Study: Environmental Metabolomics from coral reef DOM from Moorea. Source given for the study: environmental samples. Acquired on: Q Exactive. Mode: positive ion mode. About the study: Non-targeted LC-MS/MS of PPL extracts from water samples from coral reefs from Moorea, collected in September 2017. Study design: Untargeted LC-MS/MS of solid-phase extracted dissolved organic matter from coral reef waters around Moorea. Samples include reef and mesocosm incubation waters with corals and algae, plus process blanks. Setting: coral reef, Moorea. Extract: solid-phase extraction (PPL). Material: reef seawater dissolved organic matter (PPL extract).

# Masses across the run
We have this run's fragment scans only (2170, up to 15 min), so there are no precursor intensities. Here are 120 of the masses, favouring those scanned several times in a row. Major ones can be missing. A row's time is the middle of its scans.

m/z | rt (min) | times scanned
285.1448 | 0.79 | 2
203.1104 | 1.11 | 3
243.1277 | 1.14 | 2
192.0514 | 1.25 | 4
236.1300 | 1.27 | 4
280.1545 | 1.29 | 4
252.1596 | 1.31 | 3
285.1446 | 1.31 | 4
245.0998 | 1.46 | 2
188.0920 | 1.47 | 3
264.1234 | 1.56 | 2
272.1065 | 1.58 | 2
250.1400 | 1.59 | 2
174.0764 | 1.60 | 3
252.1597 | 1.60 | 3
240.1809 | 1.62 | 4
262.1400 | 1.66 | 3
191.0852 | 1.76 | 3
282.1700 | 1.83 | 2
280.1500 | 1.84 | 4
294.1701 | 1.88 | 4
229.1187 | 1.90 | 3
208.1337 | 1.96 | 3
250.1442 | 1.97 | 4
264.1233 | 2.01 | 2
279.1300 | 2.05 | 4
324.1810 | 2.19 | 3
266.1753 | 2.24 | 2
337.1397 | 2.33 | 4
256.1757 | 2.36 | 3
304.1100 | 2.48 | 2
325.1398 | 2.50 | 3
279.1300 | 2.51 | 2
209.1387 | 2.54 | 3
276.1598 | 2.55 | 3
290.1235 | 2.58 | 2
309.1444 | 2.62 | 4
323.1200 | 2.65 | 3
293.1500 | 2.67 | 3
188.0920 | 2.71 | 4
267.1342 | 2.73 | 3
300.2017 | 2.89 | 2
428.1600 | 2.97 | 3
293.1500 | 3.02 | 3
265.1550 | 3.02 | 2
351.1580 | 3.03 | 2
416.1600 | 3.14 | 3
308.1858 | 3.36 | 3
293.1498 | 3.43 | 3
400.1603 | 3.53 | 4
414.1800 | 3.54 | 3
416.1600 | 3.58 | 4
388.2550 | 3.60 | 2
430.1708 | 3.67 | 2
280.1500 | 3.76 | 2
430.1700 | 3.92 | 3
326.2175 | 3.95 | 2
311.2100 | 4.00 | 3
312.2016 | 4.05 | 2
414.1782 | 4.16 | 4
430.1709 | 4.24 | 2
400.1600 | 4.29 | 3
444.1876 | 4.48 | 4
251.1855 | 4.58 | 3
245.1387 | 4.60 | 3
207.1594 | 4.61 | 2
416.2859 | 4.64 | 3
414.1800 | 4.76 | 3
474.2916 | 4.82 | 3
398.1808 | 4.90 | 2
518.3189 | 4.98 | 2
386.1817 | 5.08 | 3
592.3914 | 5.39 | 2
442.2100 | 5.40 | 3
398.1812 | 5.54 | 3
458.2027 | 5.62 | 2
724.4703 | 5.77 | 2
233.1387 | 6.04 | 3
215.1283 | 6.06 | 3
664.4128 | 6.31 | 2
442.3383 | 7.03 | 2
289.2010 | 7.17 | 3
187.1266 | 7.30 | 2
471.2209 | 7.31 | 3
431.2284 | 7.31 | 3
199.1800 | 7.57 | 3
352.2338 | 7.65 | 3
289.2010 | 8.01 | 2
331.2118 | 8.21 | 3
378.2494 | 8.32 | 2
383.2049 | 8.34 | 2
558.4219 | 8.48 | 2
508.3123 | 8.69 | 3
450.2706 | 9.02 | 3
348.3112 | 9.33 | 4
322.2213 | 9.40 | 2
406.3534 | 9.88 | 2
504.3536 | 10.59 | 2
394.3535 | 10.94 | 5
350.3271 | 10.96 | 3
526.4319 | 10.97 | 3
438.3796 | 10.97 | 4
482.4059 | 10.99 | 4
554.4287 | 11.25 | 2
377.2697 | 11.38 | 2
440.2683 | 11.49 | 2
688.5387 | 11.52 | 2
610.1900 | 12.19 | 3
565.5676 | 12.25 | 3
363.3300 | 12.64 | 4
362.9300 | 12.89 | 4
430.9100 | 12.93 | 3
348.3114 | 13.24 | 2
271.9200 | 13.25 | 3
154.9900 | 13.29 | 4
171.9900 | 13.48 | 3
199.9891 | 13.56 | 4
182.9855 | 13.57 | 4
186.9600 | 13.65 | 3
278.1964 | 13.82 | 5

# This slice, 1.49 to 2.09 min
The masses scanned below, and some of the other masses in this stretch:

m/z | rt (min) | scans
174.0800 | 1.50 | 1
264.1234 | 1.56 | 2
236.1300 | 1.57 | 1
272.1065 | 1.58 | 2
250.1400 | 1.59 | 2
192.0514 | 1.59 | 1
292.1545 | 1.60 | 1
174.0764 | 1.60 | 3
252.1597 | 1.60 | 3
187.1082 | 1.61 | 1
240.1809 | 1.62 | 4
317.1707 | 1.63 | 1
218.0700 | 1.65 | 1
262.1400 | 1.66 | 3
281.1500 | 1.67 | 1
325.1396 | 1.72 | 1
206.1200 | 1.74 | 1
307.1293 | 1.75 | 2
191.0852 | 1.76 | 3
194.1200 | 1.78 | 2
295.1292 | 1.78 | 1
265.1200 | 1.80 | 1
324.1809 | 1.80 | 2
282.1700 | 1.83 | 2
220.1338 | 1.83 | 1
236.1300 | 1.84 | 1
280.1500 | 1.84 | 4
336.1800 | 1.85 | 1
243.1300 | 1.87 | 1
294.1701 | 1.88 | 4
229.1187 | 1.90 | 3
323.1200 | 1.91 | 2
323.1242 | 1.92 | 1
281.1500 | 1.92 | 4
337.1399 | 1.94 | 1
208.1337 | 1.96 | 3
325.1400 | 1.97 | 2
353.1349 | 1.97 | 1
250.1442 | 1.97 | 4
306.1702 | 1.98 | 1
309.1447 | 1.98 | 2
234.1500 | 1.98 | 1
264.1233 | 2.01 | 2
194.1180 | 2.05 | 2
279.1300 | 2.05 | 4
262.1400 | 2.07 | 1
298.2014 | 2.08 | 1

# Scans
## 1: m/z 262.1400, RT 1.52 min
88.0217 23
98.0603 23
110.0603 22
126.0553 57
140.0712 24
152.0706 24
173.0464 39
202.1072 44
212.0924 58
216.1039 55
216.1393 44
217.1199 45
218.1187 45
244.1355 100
Low-mass fragments fit 152.0706 C8H10NO2+, 140.0712 C7H10NO2+, 126.0553 C6H8NO2+, 110.0603 C6H8NO+, 98.0603 C5H8NO+. No confident formula. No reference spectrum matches.

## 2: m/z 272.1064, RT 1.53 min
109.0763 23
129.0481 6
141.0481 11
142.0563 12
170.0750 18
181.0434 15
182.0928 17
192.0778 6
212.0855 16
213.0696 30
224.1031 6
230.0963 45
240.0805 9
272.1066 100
Ion C11H18N3O3S+, likely [M+H]+ of C11H17N3O3S; structure open. (p = 0.99).
Chance of each structure for C11H17N3O3S [M+H]+: COC(=O)C(Cc1c(SC)ncn1C)NC(C)=O (in silico) 0.11 | something else 0.89
Annotated peaks: m/z 272.1066 C11H18N3O3S+ precursor | m/z 240.0805 C10H14N3O2S+ | m/z 230.0963 C9H16N3O2S+ | m/z 224.1031 C10H14N3O3+ | m/z 213.0696 C9H13N2O2S+ | m/z 212.0855 C9H14N3OS+ | m/z 192.0778 C9H10N3O2+ | m/z 182.0928 C8H12N3O2+ | m/z 181.0434 C8H9N2OS+ | m/z 170.0750 C7H12N3S+ | m/z 141.0481 C6H9N2S+ | m/z 129.0481 C5H9N2S+ | m/z 109.0763 C6H9N2+

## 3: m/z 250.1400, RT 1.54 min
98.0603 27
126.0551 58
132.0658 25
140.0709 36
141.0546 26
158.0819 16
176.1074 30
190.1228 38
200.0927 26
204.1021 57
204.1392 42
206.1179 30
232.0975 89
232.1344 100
Low-mass fragments fit 158.0819 C7H12NO3+, 141.0546 C7H9O3+, 140.0709 C7H10NO2+, 132.0658 C5H10NO3+, 126.0551 C6H8NO2+, 98.0603 C5H8NO+. No confident formula. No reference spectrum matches.

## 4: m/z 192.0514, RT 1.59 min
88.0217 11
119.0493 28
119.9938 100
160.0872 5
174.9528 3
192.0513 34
Ion C7H14NOS2+, likely [M+H]+ of C7H13NOS2; structure open. This scan alone may not settle the call. (p = 0.72).
Annotated peaks: m/z 192.0513 C7H14NOS2+ precursor | m/z 119.9938 C3H6NS2+ | m/z 88.0217 C3H6NS+

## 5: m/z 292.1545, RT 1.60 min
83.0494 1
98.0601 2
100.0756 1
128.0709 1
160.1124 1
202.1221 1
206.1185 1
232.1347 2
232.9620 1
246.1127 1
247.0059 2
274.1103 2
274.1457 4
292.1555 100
Tentative composition C16H22NO4+.

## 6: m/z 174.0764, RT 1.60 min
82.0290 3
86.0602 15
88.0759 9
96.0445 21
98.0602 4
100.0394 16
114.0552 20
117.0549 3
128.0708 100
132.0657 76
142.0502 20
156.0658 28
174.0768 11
Ion C7H12NO4+, likely [M+H]+ of C7H11NO4; structure open. (p = 1.00).
Annotated peaks: m/z 174.0768 C7H12NO4+ precursor | m/z 156.0658 C7H10NO3+ | m/z 142.0502 C6H8NO3+ | m/z 132.0657 C5H10NO3+ | m/z 128.0708 C6H10NO2+ | m/z 114.0552 C5H8NO2+ | m/z 100.0394 C4H6NO2+ | m/z 98.0602 C5H8NO+ | m/z 96.0445 C5H6NO+ | m/z 88.0759 C4H10NO+ | m/z 86.0602 C4H8NO+

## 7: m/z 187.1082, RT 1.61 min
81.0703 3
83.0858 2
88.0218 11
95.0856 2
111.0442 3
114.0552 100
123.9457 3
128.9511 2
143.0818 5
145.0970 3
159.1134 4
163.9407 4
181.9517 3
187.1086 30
Ion C8H15N2O3+, likely [M+H]+ of C8H14N2O3; structure open. (p = 0.84).
Annotated peaks: m/z 187.1086 C8H15N2O3+ precursor | m/z 159.1134 C7H15N2O2+ | m/z 143.0818 C6H11N2O2+ | m/z 114.0552 C5H8NO2+

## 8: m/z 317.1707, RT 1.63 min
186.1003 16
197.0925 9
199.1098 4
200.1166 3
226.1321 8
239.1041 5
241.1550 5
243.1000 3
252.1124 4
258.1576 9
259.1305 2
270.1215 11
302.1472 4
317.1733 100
No confident formula. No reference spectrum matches. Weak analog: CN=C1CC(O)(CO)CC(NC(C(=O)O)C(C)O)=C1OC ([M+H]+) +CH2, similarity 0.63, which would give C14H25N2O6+.

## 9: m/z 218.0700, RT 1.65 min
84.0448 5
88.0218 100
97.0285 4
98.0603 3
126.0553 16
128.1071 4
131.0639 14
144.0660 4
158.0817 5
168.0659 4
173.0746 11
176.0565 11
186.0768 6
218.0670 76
Low-mass fragments fit 126.0553 C6H8NO2+, 84.0448 C4H6NO+. No confident formula. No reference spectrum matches.

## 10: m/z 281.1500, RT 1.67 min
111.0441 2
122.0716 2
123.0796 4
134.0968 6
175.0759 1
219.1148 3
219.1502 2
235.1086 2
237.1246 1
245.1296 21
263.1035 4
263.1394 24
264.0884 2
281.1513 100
Composition C14H21N2O4+; not identified further. (p = 0.95).
Annotated peaks: m/z 281.1513 C14H21N2O4+ precursor | m/z 263.1394 C14H19N2O3+ | m/z 245.1296 C14H17N2O2+ | m/z 237.1246 C12H17N2O3+ | m/z 235.1086 C12H15N2O3+ | m/z 219.1502 C13H19N2O+ | m/z 175.0759 C11H11O2+ | m/z 134.0968 C9H12N+ | m/z 111.0441 C6H7O2+

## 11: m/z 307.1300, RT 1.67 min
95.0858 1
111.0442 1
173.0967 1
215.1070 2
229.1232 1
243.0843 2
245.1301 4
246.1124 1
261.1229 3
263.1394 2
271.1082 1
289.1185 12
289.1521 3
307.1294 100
Composition C15H19N2O5+; not identified further. (p = 1.00).
Annotated peaks: m/z 307.1294 C15H19N2O5+ precursor | m/z 289.1185 C15H17N2O4+ | m/z 271.1082 C15H15N2O3+ | m/z 263.1394 C14H19N2O3+ | m/z 261.1229 C14H17N2O3+ | m/z 246.1124 C14H16NO3+ | m/z 215.1070 C14H15O2+ | m/z 173.0967 C12H13O+ | m/z 111.0442 C6H7O2+ | m/z 95.0858 C7H11+

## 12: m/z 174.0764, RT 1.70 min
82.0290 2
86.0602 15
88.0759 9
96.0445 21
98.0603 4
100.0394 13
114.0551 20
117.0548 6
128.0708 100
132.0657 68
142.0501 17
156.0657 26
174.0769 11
Ion C7H12NO4+, likely [M+H]+ of C7H11NO4; structure open. (p = 1.00). Class: Carboxylic acids and derivatives.
Annotated peaks: m/z 174.0769 C7H12NO4+ precursor | m/z 156.0657 C7H10NO3+ | m/z 142.0501 C6H8NO3+ | m/z 132.0657 C5H10NO3+ | m/z 128.0708 C6H10NO2+ | m/z 117.0548 C5H9O3+ | m/z 114.0551 C5H8NO2+ | m/z 100.0394 C4H6NO2+ | m/z 96.0445 C5H6NO+ | m/z 88.0759 C4H10NO+ | m/z 86.0602 C4H8NO+

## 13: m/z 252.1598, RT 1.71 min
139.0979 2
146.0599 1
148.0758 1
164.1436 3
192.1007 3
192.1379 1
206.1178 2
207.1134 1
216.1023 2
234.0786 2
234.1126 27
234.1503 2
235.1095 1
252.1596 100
Tentative composition C14H22NO3+.

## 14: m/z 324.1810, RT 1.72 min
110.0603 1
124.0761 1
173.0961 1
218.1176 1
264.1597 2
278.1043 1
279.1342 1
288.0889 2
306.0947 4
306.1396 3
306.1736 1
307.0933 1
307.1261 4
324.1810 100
Tentative composition C17H26NO5+. This scan alone may not settle the call.

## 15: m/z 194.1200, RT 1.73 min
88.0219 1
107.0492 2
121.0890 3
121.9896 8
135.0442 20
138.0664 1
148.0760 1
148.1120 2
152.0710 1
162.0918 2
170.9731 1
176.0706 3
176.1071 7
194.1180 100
Ion C11H16NO2+, likely [M+H]+ of C11H15NO2; structure open. (p = 0.82).
Annotated peaks: m/z 194.1180 C11H16NO2+ precursor | m/z 176.1071 C11H14NO+ | m/z 162.0918 C10H12NO+ | m/z 152.0710 C8H10NO2+ | m/z 148.1120 C10H14N+ | m/z 148.0760 C9H10NO+ | m/z 135.0442 C8H7O2+ | m/z 121.0890 C8H11N+• | m/z 107.0492 C7H7O+

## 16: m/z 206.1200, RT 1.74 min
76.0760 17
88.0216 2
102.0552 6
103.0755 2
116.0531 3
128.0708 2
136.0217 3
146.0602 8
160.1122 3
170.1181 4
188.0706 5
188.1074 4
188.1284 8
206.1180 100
Tentative composition C12H16NO2+. (p = 0.89).
Annotated peaks: m/z 206.1180 C12H16NO2+ precursor | m/z 188.1074 C12H14NO+ | m/z 160.1122 C11H14N+ | m/z 146.0602 C9H8NO+ | m/z 128.0708 C6H10NO2+ | m/z 103.0755 C5H11O2+ | m/z 102.0552 C4H8NO2+ | m/z 76.0760 C3H10NO+

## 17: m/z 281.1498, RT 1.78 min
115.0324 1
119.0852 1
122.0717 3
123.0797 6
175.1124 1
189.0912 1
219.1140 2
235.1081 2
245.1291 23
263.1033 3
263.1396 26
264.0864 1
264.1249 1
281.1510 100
Composition C14H21N2O4+; not identified further. (p = 1.00).
Annotated peaks: m/z 281.1510 C14H21N2O4+ precursor | m/z 263.1396 C14H19N2O3+ | m/z 245.1291 C14H17N2O2+ | m/z 235.1081 C12H15N2O3+ | m/z 219.1140 C12H15N2O2+ | m/z 189.0912 C12H13O2+ | m/z 175.1124 C12H15O+ | m/z 123.0797 C8H11O+

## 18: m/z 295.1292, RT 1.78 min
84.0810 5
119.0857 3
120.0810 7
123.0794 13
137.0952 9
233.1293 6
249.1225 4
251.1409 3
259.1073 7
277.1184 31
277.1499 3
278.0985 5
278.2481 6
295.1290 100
Ion C14H19N2O5+, likely [M+H]+ of C14H18N2O5; structure open. (p = 0.75).
Annotated peaks: m/z 295.1290 C14H19N2O5+ precursor | m/z 277.1184 C14H17N2O4+ | m/z 259.1073 C14H15N2O3+ | m/z 233.1293 C13H17N2O2+ | m/z 120.0810 C8H10N+ | m/z 119.0857 C9H11+ | m/z 84.0810 C5H10N+

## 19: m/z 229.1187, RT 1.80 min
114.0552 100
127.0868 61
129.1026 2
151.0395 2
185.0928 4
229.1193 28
Ion C10H17N2O4+, likely [M+H]+ of C10H16N2O4; structure open. (p = 0.90).
Chance of each structure for C10H16N2O4 [M+H]+: 1,2-dimorpholin-4-ylethane-1,2-dione, O=C(C(=O)N1CCOCC1)N1CCOCC1 0.10 | something else 0.90
Annotated peaks: m/z 229.1193 C10H17N2O4+ precursor | m/z 185.0928 C8H13N2O3+ | m/z 127.0868 C6H11N2O+ | m/z 114.0552 C5H8NO2+

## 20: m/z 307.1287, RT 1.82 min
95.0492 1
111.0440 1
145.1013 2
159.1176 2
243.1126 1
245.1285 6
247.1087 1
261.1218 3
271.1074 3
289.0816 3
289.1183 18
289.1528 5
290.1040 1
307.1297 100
Composition C15H19N2O5+; not identified further. (p = 1.00).
Annotated peaks: m/z 307.1297 C15H19N2O5+ precursor | m/z 289.1183 C15H17N2O4+ | m/z 271.1074 C15H15N2O3+ | m/z 247.1087 C13H15N2O3+ | m/z 245.1285 C14H17N2O2+ | m/z 243.1126 C14H15N2O2+ | m/z 159.1176 C12H15+ | m/z 145.1013 C11H13+ | m/z 111.0440 C6H7O2+ | m/z 95.0492 C6H7O+

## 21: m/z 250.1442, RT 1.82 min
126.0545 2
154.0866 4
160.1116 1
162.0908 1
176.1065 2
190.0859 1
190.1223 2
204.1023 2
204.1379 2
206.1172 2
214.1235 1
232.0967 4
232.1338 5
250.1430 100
Composition C14H20NO3+; not identified further. (p = 1.00).
Annotated peaks: m/z 250.1430 C14H20NO3+ precursor | m/z 232.1338 C14H18NO2+ | m/z 214.1235 C14H16NO+ | m/z 206.1172 C12H16NO2+ | m/z 204.1379 C13H18NO+ | m/z 204.1023 C12H14NO2+ | m/z 190.1223 C12H16NO+ | m/z 190.0859 C11H12NO2+ | m/z 176.1065 C11H14NO+ | m/z 162.0908 C10H12NO+ | m/z 160.1116 C11H14N+ | m/z 154.0866 C8H12NO2+ | m/z 126.0545 C6H8NO2+

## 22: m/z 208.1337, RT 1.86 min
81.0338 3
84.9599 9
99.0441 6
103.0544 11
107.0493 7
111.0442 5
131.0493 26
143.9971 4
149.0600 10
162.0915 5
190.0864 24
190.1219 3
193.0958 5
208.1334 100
Composition C12H18NO2+; not identified further. (p = 1.00).
Annotated peaks: m/z 208.1334 C12H18NO2+ precursor | m/z 162.0915 C10H12NO+ | m/z 149.0600 C9H9O2+ | m/z 131.0493 C9H7O+ | m/z 111.0442 C6H7O2+ | m/z 107.0493 C7H7O+ | m/z 103.0544 C8H7+ | m/z 99.0441 C5H7O2+ | m/z 81.0338 C5H5O+

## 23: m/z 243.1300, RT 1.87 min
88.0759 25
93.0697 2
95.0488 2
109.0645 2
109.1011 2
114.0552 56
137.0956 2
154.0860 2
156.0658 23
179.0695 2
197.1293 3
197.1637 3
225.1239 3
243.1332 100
Low-mass fragments fit 88.0759 C4H10NO+. No confident formula. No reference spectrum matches.

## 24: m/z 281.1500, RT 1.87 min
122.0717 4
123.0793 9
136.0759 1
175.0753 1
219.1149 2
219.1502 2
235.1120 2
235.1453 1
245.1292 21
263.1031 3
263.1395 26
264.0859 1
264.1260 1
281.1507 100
Composition C14H21N2O4+; not identified further. (p = 1.00).
Annotated peaks: m/z 281.1507 C14H21N2O4+ precursor | m/z 263.1395 C14H19N2O3+ | m/z 245.1292 C14H17N2O2+ | m/z 235.1453 C13H19N2O2+ | m/z 219.1502 C13H19N2O+ | m/z 136.0759 C8H10NO+

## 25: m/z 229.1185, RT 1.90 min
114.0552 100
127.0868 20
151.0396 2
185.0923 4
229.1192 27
Ion C10H17N2O4+, likely [M+H]+ of C10H16N2O4; structure open. (p = 0.91).
Chance of each structure for C10H16N2O4 [M+H]+: 1,2-dimorpholin-4-ylethane-1,2-dione, O=C(C(=O)N1CCOCC1)N1CCOCC1 0.11 | something else 0.89
Annotated peaks: m/z 229.1192 C10H17N2O4+ precursor | m/z 127.0868 C6H11N2O+ | m/z 114.0552 C5H8NO2+

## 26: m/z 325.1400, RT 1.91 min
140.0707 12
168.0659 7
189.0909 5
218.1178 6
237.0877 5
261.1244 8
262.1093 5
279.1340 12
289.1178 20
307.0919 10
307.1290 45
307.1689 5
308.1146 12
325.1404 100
Composition C15H21N2O6+; not identified further. (p = 0.99).
Annotated peaks: m/z 325.1404 C15H21N2O6+ precursor | m/z 307.1290 C15H19N2O5+ | m/z 289.1178 C15H17N2O4+ | m/z 279.1340 C14H19N2O4+ | m/z 261.1244 C14H17N2O3+ | m/z 237.0877 C11H13N2O4+ | m/z 218.1178 C13H16NO2+ | m/z 189.0909 C12H13O2+ | m/z 168.0659 C8H10NO3+ | m/z 140.0707 C7H10NO2+

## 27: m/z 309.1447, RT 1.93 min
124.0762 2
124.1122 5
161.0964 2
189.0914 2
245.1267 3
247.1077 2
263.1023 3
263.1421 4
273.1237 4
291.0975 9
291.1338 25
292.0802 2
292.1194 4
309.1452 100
Composition C15H21N2O5+; not identified further. (p = 0.98).
Annotated peaks: m/z 309.1452 C15H21N2O5+ precursor | m/z 292.1194 C15H18NO5+ | m/z 291.1338 C15H19N2O4+ | m/z 273.1237 C15H17N2O3+ | m/z 263.1023 C13H15N2O4+ | m/z 247.1077 C13H15N2O3+ | m/z 189.0914 C12H13O2+ | m/z 161.0964 C11H13O+ | m/z 124.1122 C8H14N+ | m/z 124.0762 C7H10NO+

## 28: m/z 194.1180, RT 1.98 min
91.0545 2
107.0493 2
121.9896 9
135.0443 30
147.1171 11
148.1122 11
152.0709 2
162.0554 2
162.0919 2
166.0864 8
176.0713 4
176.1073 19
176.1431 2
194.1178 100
Ion C11H16NO2+, likely [M+H]+ of C11H15NO2; structure open. (p = 0.84).
Chance of each structure for C11H15NO2 [M+H]+: 2-phenyl-2-(propylamino)acetic acid, CCCNC(C(=O)O)c1ccccc1 0.13 | 2-phenyl-2-(trimethylazaniumyl)acetate, C[N+](C)(C)C(C(=O)[O-])c1ccccc1 0.07 | something else 0.80
Annotated peaks: m/z 194.1178 C11H16NO2+ precursor | m/z 176.1073 C11H14NO+ | m/z 166.0864 C9H12NO2+ | m/z 162.0919 C10H12NO+ | m/z 152.0709 C8H10NO2+ | m/z 148.1122 C10H14N+ | m/z 135.0443 C8H7O2+ | m/z 107.0493 C7H7O+ | m/z 91.0545 C7H7+

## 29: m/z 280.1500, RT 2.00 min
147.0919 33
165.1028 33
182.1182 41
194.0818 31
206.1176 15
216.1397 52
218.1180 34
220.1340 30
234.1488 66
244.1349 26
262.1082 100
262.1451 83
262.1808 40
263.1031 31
Low-mass fragments fit 165.1028 C9H13N2O+. No confident formula. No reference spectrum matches.

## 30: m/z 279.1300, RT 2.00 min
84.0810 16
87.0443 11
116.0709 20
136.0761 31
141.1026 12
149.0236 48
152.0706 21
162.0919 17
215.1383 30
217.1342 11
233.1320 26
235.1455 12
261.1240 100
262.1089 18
Low-mass fragments fit 152.0706 C8H10NO2+, 141.1026 C7H13N2O+, 136.0761 C8H10NO+, 116.0709 C5H10NO2+, 87.0443 C4H7O2+, 84.0810 C5H10N+. Often a marker: 136.0761 (tyrosine immonium), 84.0810 (lysine or pipecolate immonium); isomers are possible. No confident formula. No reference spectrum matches.

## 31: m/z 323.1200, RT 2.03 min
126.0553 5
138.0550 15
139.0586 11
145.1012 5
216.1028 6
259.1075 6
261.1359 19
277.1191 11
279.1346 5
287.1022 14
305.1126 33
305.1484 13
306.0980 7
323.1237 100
Low-mass fragments fit 145.1012 C11H13+, 138.0550 C7H8NO2+, 126.0553 C6H8NO2+. No confident formula. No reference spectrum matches.

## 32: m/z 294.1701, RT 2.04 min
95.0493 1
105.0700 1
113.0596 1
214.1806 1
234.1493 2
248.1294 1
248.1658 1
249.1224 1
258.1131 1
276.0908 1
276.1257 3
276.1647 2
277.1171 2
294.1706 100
Tentative composition C16H24NO4+. This scan alone may not settle the call.

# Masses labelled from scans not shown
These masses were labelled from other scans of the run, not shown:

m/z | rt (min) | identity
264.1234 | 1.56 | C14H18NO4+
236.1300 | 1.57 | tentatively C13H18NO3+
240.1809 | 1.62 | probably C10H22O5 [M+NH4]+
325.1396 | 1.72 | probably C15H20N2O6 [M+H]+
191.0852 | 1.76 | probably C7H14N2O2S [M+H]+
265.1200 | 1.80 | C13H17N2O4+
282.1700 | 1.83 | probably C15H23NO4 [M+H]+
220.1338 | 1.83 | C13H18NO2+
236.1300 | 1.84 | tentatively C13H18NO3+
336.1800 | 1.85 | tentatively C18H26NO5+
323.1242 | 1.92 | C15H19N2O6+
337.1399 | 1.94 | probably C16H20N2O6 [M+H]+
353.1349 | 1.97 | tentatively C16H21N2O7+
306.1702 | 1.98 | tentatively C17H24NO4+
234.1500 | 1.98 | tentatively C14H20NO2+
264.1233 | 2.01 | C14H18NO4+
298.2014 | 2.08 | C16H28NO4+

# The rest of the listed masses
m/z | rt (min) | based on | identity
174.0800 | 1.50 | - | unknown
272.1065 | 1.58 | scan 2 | probably C11H17N3O3S [M+H]+
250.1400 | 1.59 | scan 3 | unknown
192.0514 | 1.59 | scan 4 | probably C7H13NOS2 [M+H]+
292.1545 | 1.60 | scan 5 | tentatively C16H22NO4+
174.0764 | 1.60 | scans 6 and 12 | probably C7H11NO4 [M+H]+
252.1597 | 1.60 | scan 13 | tentatively C14H22NO3+
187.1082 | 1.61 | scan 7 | probably C8H14N2O3 [M+H]+
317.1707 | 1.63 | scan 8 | unknown
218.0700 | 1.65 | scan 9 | unknown
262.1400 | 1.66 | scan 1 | unknown
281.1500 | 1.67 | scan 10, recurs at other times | C14H21N2O4+ (perhaps background, or a peak's tail)
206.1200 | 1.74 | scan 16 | tentatively C12H16NO2+
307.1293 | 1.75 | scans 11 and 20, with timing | probably [M+H-H2O]+ of the molecule that gives 325.1396 (C15H20N2O6)
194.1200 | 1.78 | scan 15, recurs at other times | probably C11H15NO2 [M+H]+ (perhaps background, or a peak's tail)
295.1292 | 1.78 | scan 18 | probably C14H18N2O5 [M+H]+
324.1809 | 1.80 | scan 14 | tentatively C17H26NO5+
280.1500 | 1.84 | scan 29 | unknown
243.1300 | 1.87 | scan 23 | unknown
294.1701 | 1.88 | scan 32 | tentatively C16H24NO4+
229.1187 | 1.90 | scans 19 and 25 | probably C10H16N2O4 [M+H]+
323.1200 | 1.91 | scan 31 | unknown
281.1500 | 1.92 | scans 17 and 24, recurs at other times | C14H21N2O4+ (perhaps background, or a peak's tail)
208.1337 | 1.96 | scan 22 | C12H18NO2+
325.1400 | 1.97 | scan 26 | C15H21N2O6+
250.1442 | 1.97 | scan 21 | C14H20NO3+
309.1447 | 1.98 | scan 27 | C15H21N2O5+
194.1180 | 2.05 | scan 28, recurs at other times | probably C11H15NO2 [M+H]+ (perhaps background, or a peak's tail)
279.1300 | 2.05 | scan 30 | unknown
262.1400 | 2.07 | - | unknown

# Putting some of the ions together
- At 1.72 min, 2 masses probably come from one molecule, C15H20N2O6: 325.1396 [M+H]+ and 307.1293 [M+H-H2O]+.